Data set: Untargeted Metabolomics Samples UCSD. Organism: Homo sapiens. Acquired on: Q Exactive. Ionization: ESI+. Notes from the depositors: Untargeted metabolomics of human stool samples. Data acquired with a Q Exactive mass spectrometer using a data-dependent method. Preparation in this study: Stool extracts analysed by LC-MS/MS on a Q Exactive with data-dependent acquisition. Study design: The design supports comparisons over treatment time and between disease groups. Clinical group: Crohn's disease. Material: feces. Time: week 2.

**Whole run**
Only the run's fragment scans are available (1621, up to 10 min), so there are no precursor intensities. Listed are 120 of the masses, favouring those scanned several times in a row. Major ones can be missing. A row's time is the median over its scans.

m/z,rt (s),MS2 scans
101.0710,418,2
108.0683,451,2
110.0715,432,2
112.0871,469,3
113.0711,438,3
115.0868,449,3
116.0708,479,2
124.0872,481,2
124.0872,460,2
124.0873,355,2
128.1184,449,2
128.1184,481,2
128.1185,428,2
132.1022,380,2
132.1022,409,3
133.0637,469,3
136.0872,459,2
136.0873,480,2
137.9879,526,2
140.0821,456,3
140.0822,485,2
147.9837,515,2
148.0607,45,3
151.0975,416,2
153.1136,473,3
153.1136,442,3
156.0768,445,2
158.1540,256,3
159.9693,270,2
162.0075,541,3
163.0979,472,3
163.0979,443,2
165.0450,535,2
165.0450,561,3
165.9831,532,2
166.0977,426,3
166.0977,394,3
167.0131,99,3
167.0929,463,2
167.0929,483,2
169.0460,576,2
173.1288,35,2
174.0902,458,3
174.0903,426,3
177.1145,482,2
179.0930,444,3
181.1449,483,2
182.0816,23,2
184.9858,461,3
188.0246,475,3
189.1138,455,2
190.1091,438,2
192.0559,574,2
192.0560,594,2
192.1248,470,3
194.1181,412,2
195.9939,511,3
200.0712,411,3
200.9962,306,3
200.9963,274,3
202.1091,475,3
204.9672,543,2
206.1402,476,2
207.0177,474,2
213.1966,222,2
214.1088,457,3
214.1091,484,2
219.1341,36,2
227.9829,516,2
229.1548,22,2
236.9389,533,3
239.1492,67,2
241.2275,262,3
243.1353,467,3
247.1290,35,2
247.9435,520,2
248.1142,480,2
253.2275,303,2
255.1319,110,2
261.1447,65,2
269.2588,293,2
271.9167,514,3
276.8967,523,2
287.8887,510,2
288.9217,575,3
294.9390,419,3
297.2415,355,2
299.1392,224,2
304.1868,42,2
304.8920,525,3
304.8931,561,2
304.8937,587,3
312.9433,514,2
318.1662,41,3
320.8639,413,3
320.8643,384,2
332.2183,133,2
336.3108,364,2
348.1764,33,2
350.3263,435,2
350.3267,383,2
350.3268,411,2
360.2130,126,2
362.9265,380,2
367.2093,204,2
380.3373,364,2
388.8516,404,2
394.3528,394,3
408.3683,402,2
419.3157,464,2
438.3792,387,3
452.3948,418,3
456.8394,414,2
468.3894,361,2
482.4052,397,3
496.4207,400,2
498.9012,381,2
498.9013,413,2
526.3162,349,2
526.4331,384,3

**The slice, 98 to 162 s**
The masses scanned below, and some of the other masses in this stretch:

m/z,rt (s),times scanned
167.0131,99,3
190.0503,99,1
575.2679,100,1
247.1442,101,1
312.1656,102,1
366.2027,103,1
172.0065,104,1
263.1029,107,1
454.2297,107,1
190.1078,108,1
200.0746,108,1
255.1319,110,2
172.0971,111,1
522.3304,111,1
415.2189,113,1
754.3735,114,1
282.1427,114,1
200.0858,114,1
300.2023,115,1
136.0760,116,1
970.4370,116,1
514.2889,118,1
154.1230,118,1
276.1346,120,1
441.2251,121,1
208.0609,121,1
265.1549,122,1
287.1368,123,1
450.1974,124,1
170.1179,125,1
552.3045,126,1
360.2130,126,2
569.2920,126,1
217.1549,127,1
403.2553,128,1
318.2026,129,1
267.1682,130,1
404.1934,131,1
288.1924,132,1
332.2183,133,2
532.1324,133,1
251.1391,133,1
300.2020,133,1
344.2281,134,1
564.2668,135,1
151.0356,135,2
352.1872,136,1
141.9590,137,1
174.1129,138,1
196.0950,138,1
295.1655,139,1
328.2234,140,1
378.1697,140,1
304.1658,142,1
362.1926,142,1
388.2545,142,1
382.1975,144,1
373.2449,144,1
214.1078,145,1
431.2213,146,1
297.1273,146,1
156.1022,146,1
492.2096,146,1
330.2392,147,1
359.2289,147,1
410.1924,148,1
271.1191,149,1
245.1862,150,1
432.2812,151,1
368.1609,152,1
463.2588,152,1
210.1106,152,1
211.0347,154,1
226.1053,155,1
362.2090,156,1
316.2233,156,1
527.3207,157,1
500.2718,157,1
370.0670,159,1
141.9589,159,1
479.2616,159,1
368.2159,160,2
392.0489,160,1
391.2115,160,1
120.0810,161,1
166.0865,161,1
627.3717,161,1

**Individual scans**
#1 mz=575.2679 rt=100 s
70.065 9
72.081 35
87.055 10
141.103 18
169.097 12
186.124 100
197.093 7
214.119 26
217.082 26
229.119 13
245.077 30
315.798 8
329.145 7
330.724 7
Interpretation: C23H39N6O11+; most likely C23H38N6O11 as [M+H]+. No structure assigned. (p = 0.96). Class: Polypeptides.
Peaks:
- 70.065 C4H8N+
- 72.081 C4H10N+
- 87.055 C3H7N2O+
- 141.103 C7H13N2O+
- 169.097 C8H13N2O2+
- 186.124 C8H16N3O2+
- 197.093 C9H13N2O3+
- 214.119 C9H16N3O3+
- 217.082 C8H13N2O5+
- 229.119 C10H17N2O4+
- 245.077 C9H13N2O6+
Possible structures for C23H38N6O11 [M+H]+ (probability):
- CC(C)C(NC(=O)C(CCC(=O)O)NC(=O)C(CC(=O)O)NC(=O)C(NC(=O)C(N)CC(N)=O)C(C)C)C(=O)O (in silico) 0.21
- other 0.79

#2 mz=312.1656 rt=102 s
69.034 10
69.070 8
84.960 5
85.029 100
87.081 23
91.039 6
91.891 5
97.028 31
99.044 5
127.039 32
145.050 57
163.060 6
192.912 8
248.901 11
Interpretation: C12H26NO8+; most likely C12H22O8 as [M+NH4]+. No structure assigned. (p = 0.96).
Peaks:
- 69.034 C4H5O+
- 69.070 C5H9+
- 85.029 C4H5O2+
- 87.081 C5H11O+
- 91.039 C3H7O3+
- 97.028 C5H5O2+
- 99.044 C5H7O2+
- 127.039 C6H7O3+
- 145.050 C6H9O4+
- 163.060 C6H11O5+

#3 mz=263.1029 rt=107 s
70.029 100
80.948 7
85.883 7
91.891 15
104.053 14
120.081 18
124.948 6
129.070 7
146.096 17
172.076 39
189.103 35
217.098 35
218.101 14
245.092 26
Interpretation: C13H15N2O4+; most likely C13H14N2O4 as [M+H]+. No structure assigned. (p = 0.96). Class: Carboxylic acids and derivatives.
Peaks:
- 70.029 C3H4NO+
- 120.081 C8H10N+
- 129.070 C10H9+
- 146.096 C10H12N+
- 172.076 C11H10NO+ loss of C2H5NO3
- 189.103 C11H13N2O+ loss of C2H2O3
- 217.098 C12H13N2O2+ loss of CH2O2
- 245.092 C13H13N2O3+ loss of H2O
Possible structures for C13H14N2O4 [M+H]+ (probability):
- O=C(O)CC1NC(=O)C(Cc2ccccc2)NC1=O 0.24
- 2-(3-amino-2,5-dioxopyrrolidin-1-yl)-3-phenylpropanoic acid, NC1CC(=O)N(C(Cc2ccccc2)C(=O)O)C1=O 0.04
- 6-amino-3-benzyl-1,4-oxazocane-2,5,8-trione, NC1CC(=O)OC(=O)C(Cc2ccccc2)NC1=O 0.04
- 5-benzyl-1-methyl-3,6-dioxopiperazine-2-carboxylic acid, CN1C(=O)C(Cc2ccccc2)NC(=O)C1C(=O)O 0.04
- other 0.64

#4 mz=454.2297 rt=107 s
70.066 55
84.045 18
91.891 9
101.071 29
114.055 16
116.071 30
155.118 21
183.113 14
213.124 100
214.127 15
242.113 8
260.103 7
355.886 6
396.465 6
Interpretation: C20H32N5O7+; most likely C20H31N5O7 as [M+H]+. No structure assigned. (p = 0.95). Class: Polypeptides.
Peaks:
- 70.066 C4H8N+
- 84.045 C4H6NO+
- 101.071 C4H9N2O+
- 114.055 C5H8NO2+
- 116.071 C5H10NO2+
- 155.118 C8H15N2O+
- 183.113 C9H15N2O2+
- 213.124 C10H17N2O3+
- 242.113 C10H16N3O4+
- 260.103 C13H14N3O3+
Possible structures for C20H31N5O7 [M+H]+ (probability):
- CC(=O)NC(C)C(=O)NC(CCC(N)=O)C(=O)N1CCCC1C(=O)N1CCCC1C(=O)O (in silico) 0.22
- other 0.78

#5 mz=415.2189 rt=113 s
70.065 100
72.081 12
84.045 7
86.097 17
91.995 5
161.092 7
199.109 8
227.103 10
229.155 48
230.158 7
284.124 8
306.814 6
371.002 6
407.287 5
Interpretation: C18H31N4O7+; most likely C18H30N4O7 as [M+H]+. No structure assigned. (p = 0.95).
Peaks:
- 70.065 C4H8N+
- 72.081 C4H10N+
- 84.045 C4H6NO+
- 86.097 C5H12N+
- 161.092 C6H13N2O3+
- 199.109 C9H15N2O3+
- 227.103 C10H15N2O4+
- 229.155 C11H21N2O3+
- 284.124 C12H18N3O5+

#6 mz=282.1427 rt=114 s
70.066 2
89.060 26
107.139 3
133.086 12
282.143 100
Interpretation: C11H21N3NaO4+; most likely C11H21N3O4 as [M+Na]+. No structure assigned. (p = 0.91). Class: Carboxylic acids and derivatives. This ion alone may not settle the call.
Peaks:
- 70.066 C4H8N+
- 89.060 C4H9O2+
- 133.086 C6H13O3+
- 282.143 precursor

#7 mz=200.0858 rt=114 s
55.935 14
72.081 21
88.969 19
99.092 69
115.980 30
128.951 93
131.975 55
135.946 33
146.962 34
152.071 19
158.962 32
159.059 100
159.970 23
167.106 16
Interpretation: Likely iron adduct ion: FeC9H20O+. (p = 0.93)

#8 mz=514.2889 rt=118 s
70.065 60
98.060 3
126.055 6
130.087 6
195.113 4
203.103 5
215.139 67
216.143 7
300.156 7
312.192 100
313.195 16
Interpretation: C23H40N5O8+; most likely C23H39N5O8 as [M+H]+. No structure assigned. (p = 0.97). Class: Polypeptides.
Peaks:
- 70.065 C4H8N+
- 126.055 C6H8NO2+
- 130.087 C6H12NO2+
- 203.103 C8H15N2O4+
- 215.139 C10H19N2O3+
- 300.156 C13H22N3O5+
- 312.192 C15H26N3O4+
Possible structures for C23H39N5O8 [M+H]+ (probability):
- CC(C)C(NC(=O)C1CCCN1C(=O)C1CCCN1C(=O)C(NC(=O)C(N)C(C)O)C(C)O)C(=O)O (in silico) 0.22
- other 0.78

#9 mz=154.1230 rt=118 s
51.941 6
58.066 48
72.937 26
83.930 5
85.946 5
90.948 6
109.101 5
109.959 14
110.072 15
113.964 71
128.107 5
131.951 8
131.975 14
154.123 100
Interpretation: Composition C9H16NO+; not identified further.

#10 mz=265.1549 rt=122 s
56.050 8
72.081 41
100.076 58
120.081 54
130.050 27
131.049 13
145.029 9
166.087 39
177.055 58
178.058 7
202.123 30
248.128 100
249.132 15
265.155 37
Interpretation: Composition C14H21N2O3+; not identified further. (p = 1.00).
Peaks:
- 56.050 C3H6N+
- 72.081 C4H10N+
- 100.076 C5H10NO+
- 120.081 C8H10N+
- 130.050 C5H8NO3+
- 131.049 C9H7O+
- 145.029 C9H5O2+
- 166.087 C9H12NO2+ loss of C5H9NO
- 177.055 C10H9O3+ loss of C4H12N2
- 202.123 C13H16NO+ loss of CH5NO2
- 248.128 C14H18NO3+ loss of NH3
- 265.155 precursor

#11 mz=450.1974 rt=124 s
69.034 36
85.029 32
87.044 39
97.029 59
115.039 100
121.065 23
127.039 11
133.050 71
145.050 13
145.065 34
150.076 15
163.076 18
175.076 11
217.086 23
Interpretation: osmanthuside H, OCC1(O)COC(OCC2OC(OCCc3ccc(O)cc3)C(O)C(O)C2O)C1O or a close isomer (C19H28O11, [M+NH4]+). (p = 0.92). Class: Phenols.
Peaks:
- 69.034 C4H5O+
- 85.029 C4H5O2+
- 87.044 C4H7O2+
- 97.029 C5H5O2+
- 115.039 C5H7O3+
- 121.065 C8H9O+
- 127.039 C6H7O3+
- 133.050 C5H9O4+
- 145.050 C6H9O4+
- 145.065 C10H9O+
- 150.076 C5H12NO4+
- 163.076 C10H11O2+
- 175.076 C11H11O2+
- 217.086 C13H13O3+

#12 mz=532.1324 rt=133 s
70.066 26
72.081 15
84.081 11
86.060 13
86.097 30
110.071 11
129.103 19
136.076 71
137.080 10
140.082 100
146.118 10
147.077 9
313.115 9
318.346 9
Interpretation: Small ions: 147.077 C5H11N2O3+, 146.118 C7H16NO2+, 140.082 C6H10N3O+, 136.076 C8H10NO+, 129.103 C6H13N2O+, 110.071 C5H8N3+, 86.097 C5H12N+, 86.060 C4H8NO+, 84.081 C5H10N+, 72.081 C4H10N+, 70.066 C4H8N+.

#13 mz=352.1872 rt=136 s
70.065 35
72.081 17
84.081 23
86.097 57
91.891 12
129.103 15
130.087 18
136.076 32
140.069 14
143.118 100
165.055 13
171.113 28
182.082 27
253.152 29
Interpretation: Tentatively Gly-Leu-Tyr, CC(C)CC(NC(=O)CN)C(=O)NC(Cc1ccc(O)cc1)C(=O)O or a related isomer (C17H25N3O5, [M+H]+). (p = 0.51).
Peaks:
- 70.065 C4H8N+
- 72.081 C4H10N+
- 84.081 C5H10N+
- 86.097 C5H12N+
- 129.103 C6H13N2O+
- 130.087 C6H12NO2+
- 136.076 C8H10NO+
- 143.118 C7H15N2O+
- 165.055 C9H9O3+
- 171.113 C8H15N2O2+
- 182.082 C9H12NO3+
Possible structures for C17H25N3O5 [M+H]+ (probability):
- Gly-Leu-Tyr, CC(C)CC(NC(=O)CN)C(=O)NC(Cc1ccc(O)cc1)C(=O)O 0.15
- Gly-Ile-Tyr, CCC(C)C(NC(=O)CN)C(=O)NC(Cc1ccc(O)cc1)C(=O)O 0.11
- other 0.74

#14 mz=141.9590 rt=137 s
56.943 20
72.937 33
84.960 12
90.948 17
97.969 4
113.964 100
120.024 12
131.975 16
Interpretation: Likely inorganic or metal-containing ion. (p = 0.80)

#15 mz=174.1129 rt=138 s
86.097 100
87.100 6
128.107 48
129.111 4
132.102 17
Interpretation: [M+H]+, C8H15NO3, CC(=O)NC(CC(C)C)C(=O)O, N-acetyl-l-leucine [level 2] Alternative with the same formula: N-Acetyl-D-allo-isoleucine (CCC(C)C(NC(C)=O)C(=O)O). Belongs to Organic acids and derivatives / Carboxylic acids and derivatives.
Peaks:
- 86.097 C5H12N+ loss of C3H4O3
- 128.107 C7H14NO+ loss of CH2O2
- 132.102 C6H14NO2+ loss of C2H2O

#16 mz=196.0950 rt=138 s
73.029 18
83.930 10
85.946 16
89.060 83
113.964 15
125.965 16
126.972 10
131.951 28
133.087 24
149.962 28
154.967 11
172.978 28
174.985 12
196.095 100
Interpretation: Elutes with scan 15, and the two masses fit one molecule, C8H15NO3, as [M+H]+ there and [M+Na]+ here. So this ion is probably C8H15NNaO3+.

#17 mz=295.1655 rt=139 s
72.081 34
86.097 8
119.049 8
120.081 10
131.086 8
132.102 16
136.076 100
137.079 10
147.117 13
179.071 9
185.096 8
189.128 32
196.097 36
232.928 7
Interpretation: C15H23N2O4+; most likely C15H22N2O4 as [M+H]+. No structure assigned. (p = 0.90). Class: Carboxylic acids and derivatives.
Peaks:
- 72.081 C4H10N+
- 86.097 C5H12N+
- 119.049 C8H7O+
- 120.081 C8H10N+
- 131.086 C10H11+
- 132.102 C6H14NO2+
- 136.076 C8H10NO+
- 147.117 C11H15+
- 179.071 C10H11O3+
- 185.096 C13H13O+
- 189.128 C13H17O+
- 196.097 C10H14NO3+ loss of C5H9NO
Possible structures for C15H22N2O4 [M+H]+ (probability):
- COC(=O)C(Cc1ccc(O)cc1)NC(=O)C(N)C(C)C 0.53
- other 0.47

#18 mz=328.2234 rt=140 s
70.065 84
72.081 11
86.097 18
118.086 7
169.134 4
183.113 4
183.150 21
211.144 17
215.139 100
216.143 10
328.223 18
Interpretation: C16H30N3O4+; most likely C16H29N3O4 as [M+H]+. No structure assigned. (p = 0.99).
Peaks:
- 70.065 C4H8N+
- 72.081 C4H10N+
- 86.097 C5H12N+
- 118.086 C5H12NO2+
- 169.134 C9H17N2O+
- 183.150 C10H19N2O+
- 211.144 C11H19N2O2+
- 215.139 C10H19N2O3+
- 328.223 precursor
Possible structures for C16H29N3O4 [M+H]+ (probability):
- Ile-Pro-Val, CCC(C)C(N)C(=O)N1CCCC1C(=O)NC(C(=O)O)C(C)C 0.28
- Leu-Pro-Val, CC(C)CC(N)C(=O)N1CCCC1C(=O)NC(C(=O)O)C(C)C 0.10
- CCC(C)C(NC(=O)C1CCCN1C(=O)C(N)C(C)C)C(=O)O 0.03
- other 0.59

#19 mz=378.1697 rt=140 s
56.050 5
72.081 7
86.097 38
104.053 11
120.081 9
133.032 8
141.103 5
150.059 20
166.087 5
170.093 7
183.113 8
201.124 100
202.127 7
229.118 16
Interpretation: Tentatively Asp-Leu-Met, CSCCC(NC(=O)C(CC(C)C)NC(=O)C(N)CC(=O)O)C(=O)O or a related isomer (C15H27N3O6S, [M+H]+). (p = 0.52). Class: Polypeptides.
Peaks:
- 56.050 C3H6N+
- 72.081 C4H10N+
- 86.097 C5H12N+
- 104.053 C4H10NS+
- 120.081 C8H10N+
- 133.032 C5H9O2S+
- 141.103 C7H13N2O+
- 150.059 C5H12NO2S+
- 166.087 C9H12NO2+
- 170.093 C7H12N3O2+
- 183.113 C9H15N2O2+
- 201.124 C9H17N2O3+
- 229.118 C10H17N2O4+
Possible structures for C15H27N3O6S [M+H]+ (probability):
- Asp-Leu-Met, CSCCC(NC(=O)C(CC(C)C)NC(=O)C(N)CC(=O)O)C(=O)O 0.18
- Asp-Ile-Met, CCC(C)C(NC(=O)C(N)CC(=O)O)C(=O)NC(CCSC)C(=O)O 0.05
- other 0.77

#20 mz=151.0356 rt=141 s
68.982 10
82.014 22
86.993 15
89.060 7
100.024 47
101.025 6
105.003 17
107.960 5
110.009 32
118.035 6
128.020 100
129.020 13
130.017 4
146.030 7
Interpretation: Likely magnesium adduct ion: MgC5H7N2O2+. (p = 0.79)

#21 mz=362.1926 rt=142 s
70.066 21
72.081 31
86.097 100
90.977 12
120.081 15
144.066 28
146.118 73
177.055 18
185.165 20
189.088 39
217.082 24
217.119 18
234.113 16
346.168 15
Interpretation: C15H28N3O7+; most likely C15H27N3O7 as [M+H]+. No structure assigned. (p = 0.77).
Peaks:
- 70.066 C4H8N+
- 72.081 C4H10N+
- 86.097 C5H12N+
- 120.081 C8H10N+
- 144.066 C6H10NO3+
- 146.118 C7H16NO2+
- 177.055 C10H9O3+
- 185.165 C10H21N2O+
- 189.088 C7H13N2O4+
- 217.082 C8H13N2O5+
- 217.119 C9H17N2O4+
- 234.113 C13H16NO3+

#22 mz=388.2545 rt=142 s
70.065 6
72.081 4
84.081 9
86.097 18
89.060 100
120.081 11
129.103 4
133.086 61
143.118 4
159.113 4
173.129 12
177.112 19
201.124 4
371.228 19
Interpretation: Likely Octaethylene glycol, OCCOCCOCCOCCOCCOCCOCCOCCO (C16H34O9, [M+NH4]+). (p = 0.88). Class: Organooxygen compounds.
Peaks:
- 89.060 C4H9O2+ from *CCOCCO
- 133.086 C6H13O3+ from *CCOCCOCCO
- 177.112 C8H17O4+ from *CCOCCOCCOCCO
- 371.228 C16H35O9+ loss of NH3
Possible structures for C16H34O9 [M+NH4]+ (probability):
- Octaethylene glycol, OCCOCCOCCOCCOCCOCCOCCOCCO 0.88
- other 0.12

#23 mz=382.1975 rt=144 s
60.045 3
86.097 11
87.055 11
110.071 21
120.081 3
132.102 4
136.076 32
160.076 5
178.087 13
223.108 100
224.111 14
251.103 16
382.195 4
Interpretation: Tentatively Ser-Tyr-Ile, CCC(C)C(NC(=O)C(Cc1ccc(O)cc1)NC(=O)C(N)CO)C(=O)O or a related isomer (C18H27N3O6, [M+H]+). (p = 0.52). Class: Polypeptides.
Peaks:
- 86.097 C5H12N+
- 87.055 C3H7N2O+
- 110.071 C5H8N3+
- 132.102 C6H14NO2+
- 136.076 C8H10NO+
- 160.076 C10H10NO+
- 178.087 C10H12NO2+
- 223.108 C11H15N2O3+
- 251.103 C12H15N2O4+
- 382.195 precursor
Possible structures for C18H27N3O6 [M+H]+ (probability):
- Ser-Tyr-Ile, CCC(C)C(NC(=O)C(Cc1ccc(O)cc1)NC(=O)C(N)CO)C(=O)O 0.18
- Ser-Tyr-Leu, CC(C)CC(NC(=O)C(Cc1ccc(O)cc1)NC(=O)C(N)CO)C(=O)O 0.13
- other 0.69

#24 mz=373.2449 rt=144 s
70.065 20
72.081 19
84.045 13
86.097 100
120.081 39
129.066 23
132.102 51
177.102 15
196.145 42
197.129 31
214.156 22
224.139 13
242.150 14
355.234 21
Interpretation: C17H33N4O5+; most likely C17H32N4O5 as [M+H]+. No structure assigned. (p = 0.96).
Peaks:
- 70.065 C4H8N+
- 72.081 C4H10N+
- 84.045 C4H6NO+
- 86.097 C5H12N+
- 120.081 C8H10N+
- 129.066 C5H9N2O2+
- 132.102 C6H14NO2+
- 177.102 C10H13N2O+
- 196.145 C10H18N3O+
- 197.129 C10H17N2O2+
- 214.156 C10H20N3O2+
- 224.139 C11H18N3O2+
- 242.150 C11H20N3O3+
- 355.234 C17H31N4O4+ loss of H2O
Possible structures for C17H32N4O5 [M+H]+ (probability):
- Gln-Ile-Leu, CCC(C)C(NC(=O)C(N)CCC(N)=O)C(=O)NC(CC(C)C)C(=O)O 0.08
- Gln-Leu-Ile, CCC(C)C(NC(=O)C(CC(C)C)NC(=O)C(N)CCC(N)=O)C(=O)O 0.05
- Gln-Leu-Leu, CC(C)CC(NC(=O)C(CC(C)C)NC(=O)C(N)CCC(N)=O)C(=O)O 0.05
- other 0.82

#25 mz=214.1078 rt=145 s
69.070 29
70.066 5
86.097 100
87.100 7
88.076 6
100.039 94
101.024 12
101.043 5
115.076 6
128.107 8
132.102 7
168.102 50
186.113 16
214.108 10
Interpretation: [M+H-H2O]+ of C10H17NO5; probably 2-(3-carboxypropanoylamino)-3-methylpentanoic acid, CCC(C)C(NC(=O)CCC(=O)O)C(=O)O or a near isomer. (p = 0.83). Class: Carboxylic acids and derivatives.
Peaks:
- 69.070 C5H9+
- 70.066 C4H8N+
- 86.097 C5H12N+
- 88.076 C4H10NO+
- 100.039 C4H6NO2+
- 101.024 C4H5O3+
- 115.076 C6H11O2+ loss of C4H5NO2
- 128.107 C7H14NO+ loss of C3H2O3
- 132.102 C6H14NO2+ loss of C4H2O2
- 168.102 C9H14NO2+ loss of CH2O2
- 186.113 C9H16NO3+ loss of CO
- 214.108 precursor

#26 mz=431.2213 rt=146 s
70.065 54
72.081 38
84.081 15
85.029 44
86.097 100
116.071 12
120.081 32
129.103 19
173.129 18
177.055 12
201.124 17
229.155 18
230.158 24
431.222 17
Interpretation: Best ion formula, uncertain: C20H35N2O6S+. The call may need more than this one scan. (p = 0.57).
Peaks:
- 70.065 C4H8N+
- 72.081 C4H10N+
- 84.081 C5H10N+
- 85.029 C4H5O2+
- 86.097 C5H12N+
- 116.071 C5H10NO2+
- 120.081 C8H10N+
- 129.103 C6H13N2O+
- 173.129 C8H17N2O2+
- 177.055 C10H9O3+
- 201.124 C9H17N2O3+
- 229.155 C11H21N2O3+
- 230.158 C12H24NOS+
- 431.222 precursor

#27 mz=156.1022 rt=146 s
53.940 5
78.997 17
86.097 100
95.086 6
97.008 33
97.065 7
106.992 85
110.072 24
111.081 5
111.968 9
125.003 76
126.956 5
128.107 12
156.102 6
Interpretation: Composition C8H14NO2+; not identified further. A better scan would help confirm this. Some main peaks are unassigned, so the spectrum may be mixed.

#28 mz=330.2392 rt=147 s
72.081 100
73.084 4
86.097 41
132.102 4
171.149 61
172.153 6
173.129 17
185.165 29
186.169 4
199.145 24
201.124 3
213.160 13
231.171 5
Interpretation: Tentatively Val-Val-Ile, CCC(C)C(NC(=O)C(NC(=O)C(N)C(C)C)C(C)C)C(=O)O or a related isomer (C16H31N3O4, [M+H]+). (p = 0.53). Class: Polypeptides.
Peaks:
- 72.081 C4H10N+
- 86.097 C5H12N+
- 132.102 C6H14NO2+
- 171.149 C9H19N2O+
- 173.129 C8H17N2O2+
- 185.165 C10H21N2O+
- 199.145 C10H19N2O2+
- 213.160 C11H21N2O2+
- 231.171 C11H23N2O3+ loss of C5H9NO
Possible structures for C16H31N3O4 [M+H]+ (probability):
- Val-Val-Ile, CCC(C)C(NC(=O)C(NC(=O)C(N)C(C)C)C(C)C)C(=O)O 0.21
- Val-Ile-Val, CCC(C)C(NC(=O)C(N)C(C)C)C(=O)NC(C(=O)O)C(C)C 0.13
- other 0.66

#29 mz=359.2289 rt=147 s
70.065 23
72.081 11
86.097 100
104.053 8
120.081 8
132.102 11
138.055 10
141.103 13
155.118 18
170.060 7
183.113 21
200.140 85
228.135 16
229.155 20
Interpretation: Tentatively Asn-Leu-Ile, CCC(C)C(NC(=O)C(CC(C)C)NC(=O)C(N)CC(N)=O)C(=O)O or a related isomer (C16H30N4O5, [M+H]+). (p = 0.52). Class: Polypeptides.
Peaks:
- 70.065 C4H8N+
- 72.081 C4H10N+
- 86.097 C5H12N+
- 120.081 C8H10N+
- 132.102 C6H14NO2+
- 138.055 C7H8NO2+
- 141.103 C7H13N2O+
- 155.118 C8H15N2O+
- 170.060 C11H8NO+
- 183.113 C9H15N2O2+
- 200.140 C9H18N3O2+
- 228.135 C10H18N3O3+
- 229.155 C11H21N2O3+

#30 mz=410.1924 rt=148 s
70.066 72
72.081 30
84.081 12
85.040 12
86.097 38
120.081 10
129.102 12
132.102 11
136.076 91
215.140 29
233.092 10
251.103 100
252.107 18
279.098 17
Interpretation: Tentatively Asp-Tyr-Ile, CCC(C)C(NC(=O)C(Cc1ccc(O)cc1)NC(=O)C(N)CC(=O)O)C(=O)O or a related isomer (C19H27N3O7, [M+H]+). (p = 0.51).
Peaks:
- 70.066 C4H8N+
- 72.081 C4H10N+
- 84.081 C5H10N+
- 85.040 C3H5N2O+
- 86.097 C5H12N+
- 120.081 C8H10N+
- 129.102 C6H13N2O+
- 132.102 C6H14NO2+
- 136.076 C8H10NO+
- 215.140 C10H19N2O3+
- 233.092 C12H13N2O3+
- 251.103 C12H15N2O4+
- 279.098 C13H15N2O5+

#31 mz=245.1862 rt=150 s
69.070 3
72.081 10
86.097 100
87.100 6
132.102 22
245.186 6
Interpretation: C12H25N2O3+; most likely C12H24N2O3 as [M+H]+. No structure assigned. (p = 0.96). Class: Carboxylic acids and derivatives.
Peaks:
- 72.081 C4H10N+
- 86.097 C5H12N+
- 132.102 C6H14NO2+
- 245.186 precursor
Possible structures for C12H24N2O3 [M+H]+ (probability):
- Isoleucylisoleucine, CCC(C)C(N)C(=O)NC(C(=O)O)C(C)CC 0.06
- Leucylleucine, CC(C)CC(N)C(=O)NC(CC(C)C)C(=O)O 0.05
- H-Leu-Ile-OH, CCC(C)C(NC(=O)C(N)CC(C)C)C(=O)O 0.05
- H-Ile-Leu-OH, CCC(C)C(N)C(=O)NC(CC(C)C)C(=O)O 0.04
- other 0.80

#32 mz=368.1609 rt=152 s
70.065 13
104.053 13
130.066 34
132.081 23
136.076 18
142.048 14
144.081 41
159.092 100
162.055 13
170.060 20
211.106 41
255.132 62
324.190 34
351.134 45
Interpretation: [M+H]+ of C20H21N3O4; probably Tryptophyltyrosine, NC(Cc1c[nH]c2ccccc12)C(=O)NC(Cc1ccc(O)cc1)C(=O)O or a near isomer. (p = 0.72). Class: Carboxylic acids and derivatives.
Peaks:
- 70.065 C4H8N+
- 130.066 C9H8N+
- 132.081 C9H10N+
- 136.076 C8H10NO+
- 144.081 C10H10N+
- 159.092 C10H11N2+
- 162.055 C9H8NO2+
- 170.060 C11H8NO+
- 351.134 C20H19N2O4+ loss of NH3

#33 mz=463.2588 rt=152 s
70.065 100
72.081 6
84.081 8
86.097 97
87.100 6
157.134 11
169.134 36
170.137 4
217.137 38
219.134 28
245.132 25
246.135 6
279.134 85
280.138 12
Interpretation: C20H39N4O6S+; most likely C20H38N4O6S as [M+H]+. No structure assigned. (p = 0.89). Class: Carboxylic acids and derivatives. A better scan would help confirm this.
Peaks:
- 70.065 C4H8N+
- 72.081 C4H10N+
- 84.081 C5H10N+
- 86.097 C5H12N+
- 157.134 C8H17N2O+
- 169.134 C9H17N2O+
- 217.137 C10H21N2OS+
- 219.134 C9H19N2O4+
- 245.132 C11H21N2O2S+

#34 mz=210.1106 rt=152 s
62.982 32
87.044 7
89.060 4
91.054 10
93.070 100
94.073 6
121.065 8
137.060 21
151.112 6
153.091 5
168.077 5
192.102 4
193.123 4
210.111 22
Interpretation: C9H17NNaO3+; most likely C9H17NO3 as [M+Na]+. No structure assigned. This ion alone may not settle the call. (p = 0.86).
Peaks:
- 87.044 C4H7O2+
- 89.060 C4H9O2+
- 91.054 C7H7+
- 93.070 C7H9+
- 121.065 C8H9O+
- 137.060 C8H9O2+
- 153.091 C9H13O2+
- 210.111 precursor

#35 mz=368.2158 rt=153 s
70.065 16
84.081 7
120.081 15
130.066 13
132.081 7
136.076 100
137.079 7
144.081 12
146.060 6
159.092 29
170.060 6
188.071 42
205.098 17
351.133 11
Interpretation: Best ion formula, uncertain: C16H31N3NaO5+. A better scan would help confirm this. (p = 0.74).
Peaks:
- 70.065 C4H8N+
- 84.081 C5H10N+
- 120.081 C8H10N+
- 130.066 C9H8N+
- 132.081 C9H10N+
- 136.076 C8H10NO+
- 144.081 C10H10N+
- 146.060 C9H8NO+
- 159.092 C10H11N2+
- 170.060 C11H8NO+
- 188.071 C11H10NO2+

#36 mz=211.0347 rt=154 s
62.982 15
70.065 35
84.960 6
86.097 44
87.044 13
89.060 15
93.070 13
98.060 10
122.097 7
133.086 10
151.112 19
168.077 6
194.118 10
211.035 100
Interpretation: Small ions: 89.060 C4H9O2+.

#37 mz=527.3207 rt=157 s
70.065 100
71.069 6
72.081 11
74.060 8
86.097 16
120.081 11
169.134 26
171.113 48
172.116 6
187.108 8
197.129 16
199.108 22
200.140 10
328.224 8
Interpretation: Best ion formula, uncertain: C24H43N6O7+. The call may need more than this one scan. (p = 0.50).
Peaks:
- 70.065 C4H8N+
- 72.081 C4H10N+
- 74.060 C3H8NO+
- 86.097 C5H12N+
- 120.081 C8H10N+
- 169.134 C9H17N2O+
- 171.113 C8H15N2O2+
- 187.108 C8H15N2O3+
- 197.129 C10H17N2O2+
- 199.108 C9H15N2O3+
- 200.140 C9H18N3O2+
- 328.224 C16H30N3O4+

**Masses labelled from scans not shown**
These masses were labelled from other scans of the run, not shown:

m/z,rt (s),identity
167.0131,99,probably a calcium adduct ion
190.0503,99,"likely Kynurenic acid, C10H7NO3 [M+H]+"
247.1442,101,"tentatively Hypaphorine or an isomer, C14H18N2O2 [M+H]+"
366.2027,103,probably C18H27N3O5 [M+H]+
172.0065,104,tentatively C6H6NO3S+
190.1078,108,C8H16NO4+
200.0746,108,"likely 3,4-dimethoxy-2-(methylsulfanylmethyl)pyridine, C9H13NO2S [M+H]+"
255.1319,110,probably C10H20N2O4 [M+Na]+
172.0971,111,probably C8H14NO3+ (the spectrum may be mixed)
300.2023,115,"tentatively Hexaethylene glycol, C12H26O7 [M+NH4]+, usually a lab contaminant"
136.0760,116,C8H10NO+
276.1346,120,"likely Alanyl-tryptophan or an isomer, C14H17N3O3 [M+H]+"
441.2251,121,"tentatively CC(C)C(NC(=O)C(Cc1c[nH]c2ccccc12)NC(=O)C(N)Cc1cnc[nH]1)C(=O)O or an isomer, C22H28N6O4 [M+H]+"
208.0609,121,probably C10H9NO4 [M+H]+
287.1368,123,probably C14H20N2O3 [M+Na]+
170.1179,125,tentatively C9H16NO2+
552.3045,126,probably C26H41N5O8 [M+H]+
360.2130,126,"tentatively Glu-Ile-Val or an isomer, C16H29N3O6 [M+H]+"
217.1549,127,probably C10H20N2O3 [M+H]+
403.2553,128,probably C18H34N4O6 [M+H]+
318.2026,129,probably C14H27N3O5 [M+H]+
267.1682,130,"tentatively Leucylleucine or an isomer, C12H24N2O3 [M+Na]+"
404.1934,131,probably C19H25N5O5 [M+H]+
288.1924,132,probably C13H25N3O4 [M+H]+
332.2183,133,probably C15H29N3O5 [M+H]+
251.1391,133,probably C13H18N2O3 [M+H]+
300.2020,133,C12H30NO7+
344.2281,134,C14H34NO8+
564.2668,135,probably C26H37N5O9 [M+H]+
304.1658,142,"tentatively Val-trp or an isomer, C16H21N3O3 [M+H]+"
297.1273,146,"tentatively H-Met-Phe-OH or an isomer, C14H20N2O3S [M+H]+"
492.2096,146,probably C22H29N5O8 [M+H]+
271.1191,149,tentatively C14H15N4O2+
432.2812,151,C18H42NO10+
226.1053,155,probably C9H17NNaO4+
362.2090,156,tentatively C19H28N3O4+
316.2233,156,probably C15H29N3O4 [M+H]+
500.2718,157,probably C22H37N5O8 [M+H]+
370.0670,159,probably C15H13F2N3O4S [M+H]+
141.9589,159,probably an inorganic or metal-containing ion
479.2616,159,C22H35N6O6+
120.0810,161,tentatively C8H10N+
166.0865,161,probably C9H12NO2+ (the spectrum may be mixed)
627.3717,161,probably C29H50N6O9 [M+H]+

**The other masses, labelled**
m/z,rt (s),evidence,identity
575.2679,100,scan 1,probably C23H38N6O11 [M+H]+
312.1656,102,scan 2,probably C12H22O8 [M+NH4]+
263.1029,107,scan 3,probably C13H14N2O4 [M+H]+
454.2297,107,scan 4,probably C20H31N5O7 [M+H]+
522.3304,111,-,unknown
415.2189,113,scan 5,probably C18H30N4O7 [M+H]+
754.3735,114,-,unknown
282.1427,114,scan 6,probably C11H21N3O4 [M+Na]+
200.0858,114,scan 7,probably an iron adduct ion
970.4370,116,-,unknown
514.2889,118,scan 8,probably C23H39N5O8 [M+H]+
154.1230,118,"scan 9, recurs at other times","probably C9H16NO+ (perhaps background, or a peak's tail)"
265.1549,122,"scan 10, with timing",probably [M+H]+ of the molecule that gives 287.1368 (C14H20N2O3)
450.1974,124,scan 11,"osmanthuside H or an isomer, C19H28O11 [M+NH4]+"
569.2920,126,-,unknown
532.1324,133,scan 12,unknown
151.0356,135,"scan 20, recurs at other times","probably a magnesium adduct ion (perhaps background, or a peak's tail)"
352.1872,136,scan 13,"tentatively Gly-Leu-Tyr or an isomer, C17H25N3O5 [M+H]+"
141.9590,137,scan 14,probably an inorganic or metal-containing ion
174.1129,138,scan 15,"putatively N-acetyl-l-leucine or an isomer, C8H15NO3 [M+H]+"
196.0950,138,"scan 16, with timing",probably [M+Na]+ of the molecule that gives 174.1129 (putatively N-acetyl-l-leucine or an isomer)
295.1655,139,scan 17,probably C15H22N2O4 [M+H]+
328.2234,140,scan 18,probably C16H29N3O4 [M+H]+
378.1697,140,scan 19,"tentatively Asp-Leu-Met or an isomer, C15H27N3O6S [M+H]+"
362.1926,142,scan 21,probably C15H27N3O7 [M+H]+
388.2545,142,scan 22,"likely Octaethylene glycol, C16H34O9 [M+NH4]+, usually a lab contaminant"
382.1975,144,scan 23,"tentatively Ser-Tyr-Ile or an isomer, C18H27N3O6 [M+H]+"
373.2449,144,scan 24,probably C17H32N4O5 [M+H]+
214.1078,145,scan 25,"likely 2-(3-carboxypropanoylamino)-3-methylpentanoic acid or an isomer, C10H17NO5 [M+H-H2O]+"
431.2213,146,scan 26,tentatively C20H35N2O6S+
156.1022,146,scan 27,probably C8H14NO2+ (the spectrum may be mixed)
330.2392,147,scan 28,"tentatively Val-Val-Ile or an isomer, C16H31N3O4 [M+H]+"
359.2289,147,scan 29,"tentatively Asn-Leu-Ile or an isomer, C16H30N4O5 [M+H]+"
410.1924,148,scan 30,"tentatively Asp-Tyr-Ile or an isomer, C19H27N3O7 [M+H]+"
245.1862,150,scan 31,probably C12H24N2O3 [M+H]+
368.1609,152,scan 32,"likely Tryptophyltyrosine or an isomer, C20H21N3O4 [M+H]+"
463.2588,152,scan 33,probably C20H38N4O6S [M+H]+
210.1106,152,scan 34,probably C9H17NO3 [M+Na]+
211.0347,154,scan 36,unknown
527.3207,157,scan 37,tentatively C24H43N6O7+
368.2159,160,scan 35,tentatively C16H31N3NaO5+
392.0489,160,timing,probably [M+Na]+ of the molecule that gives 370.0670 (C15H13F2N3O4S)
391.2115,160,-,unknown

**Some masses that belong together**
- At 123 s, 2 masses probably come from one molecule, C14H20N2O3: 287.1368 [M+Na]+ and 265.1549 [M+H]+.
- At 138 s, 2 masses probably come from one molecule, putatively N-acetyl-l-leucine or an isomer (C8H15NO3): 174.1129 [M+H]+ and 196.0950 [M+Na]+.
- At 159 s, 2 masses probably come from one molecule, C15H13F2N3O4S: 370.0670 [M+H]+ and 392.0489 [M+Na]+.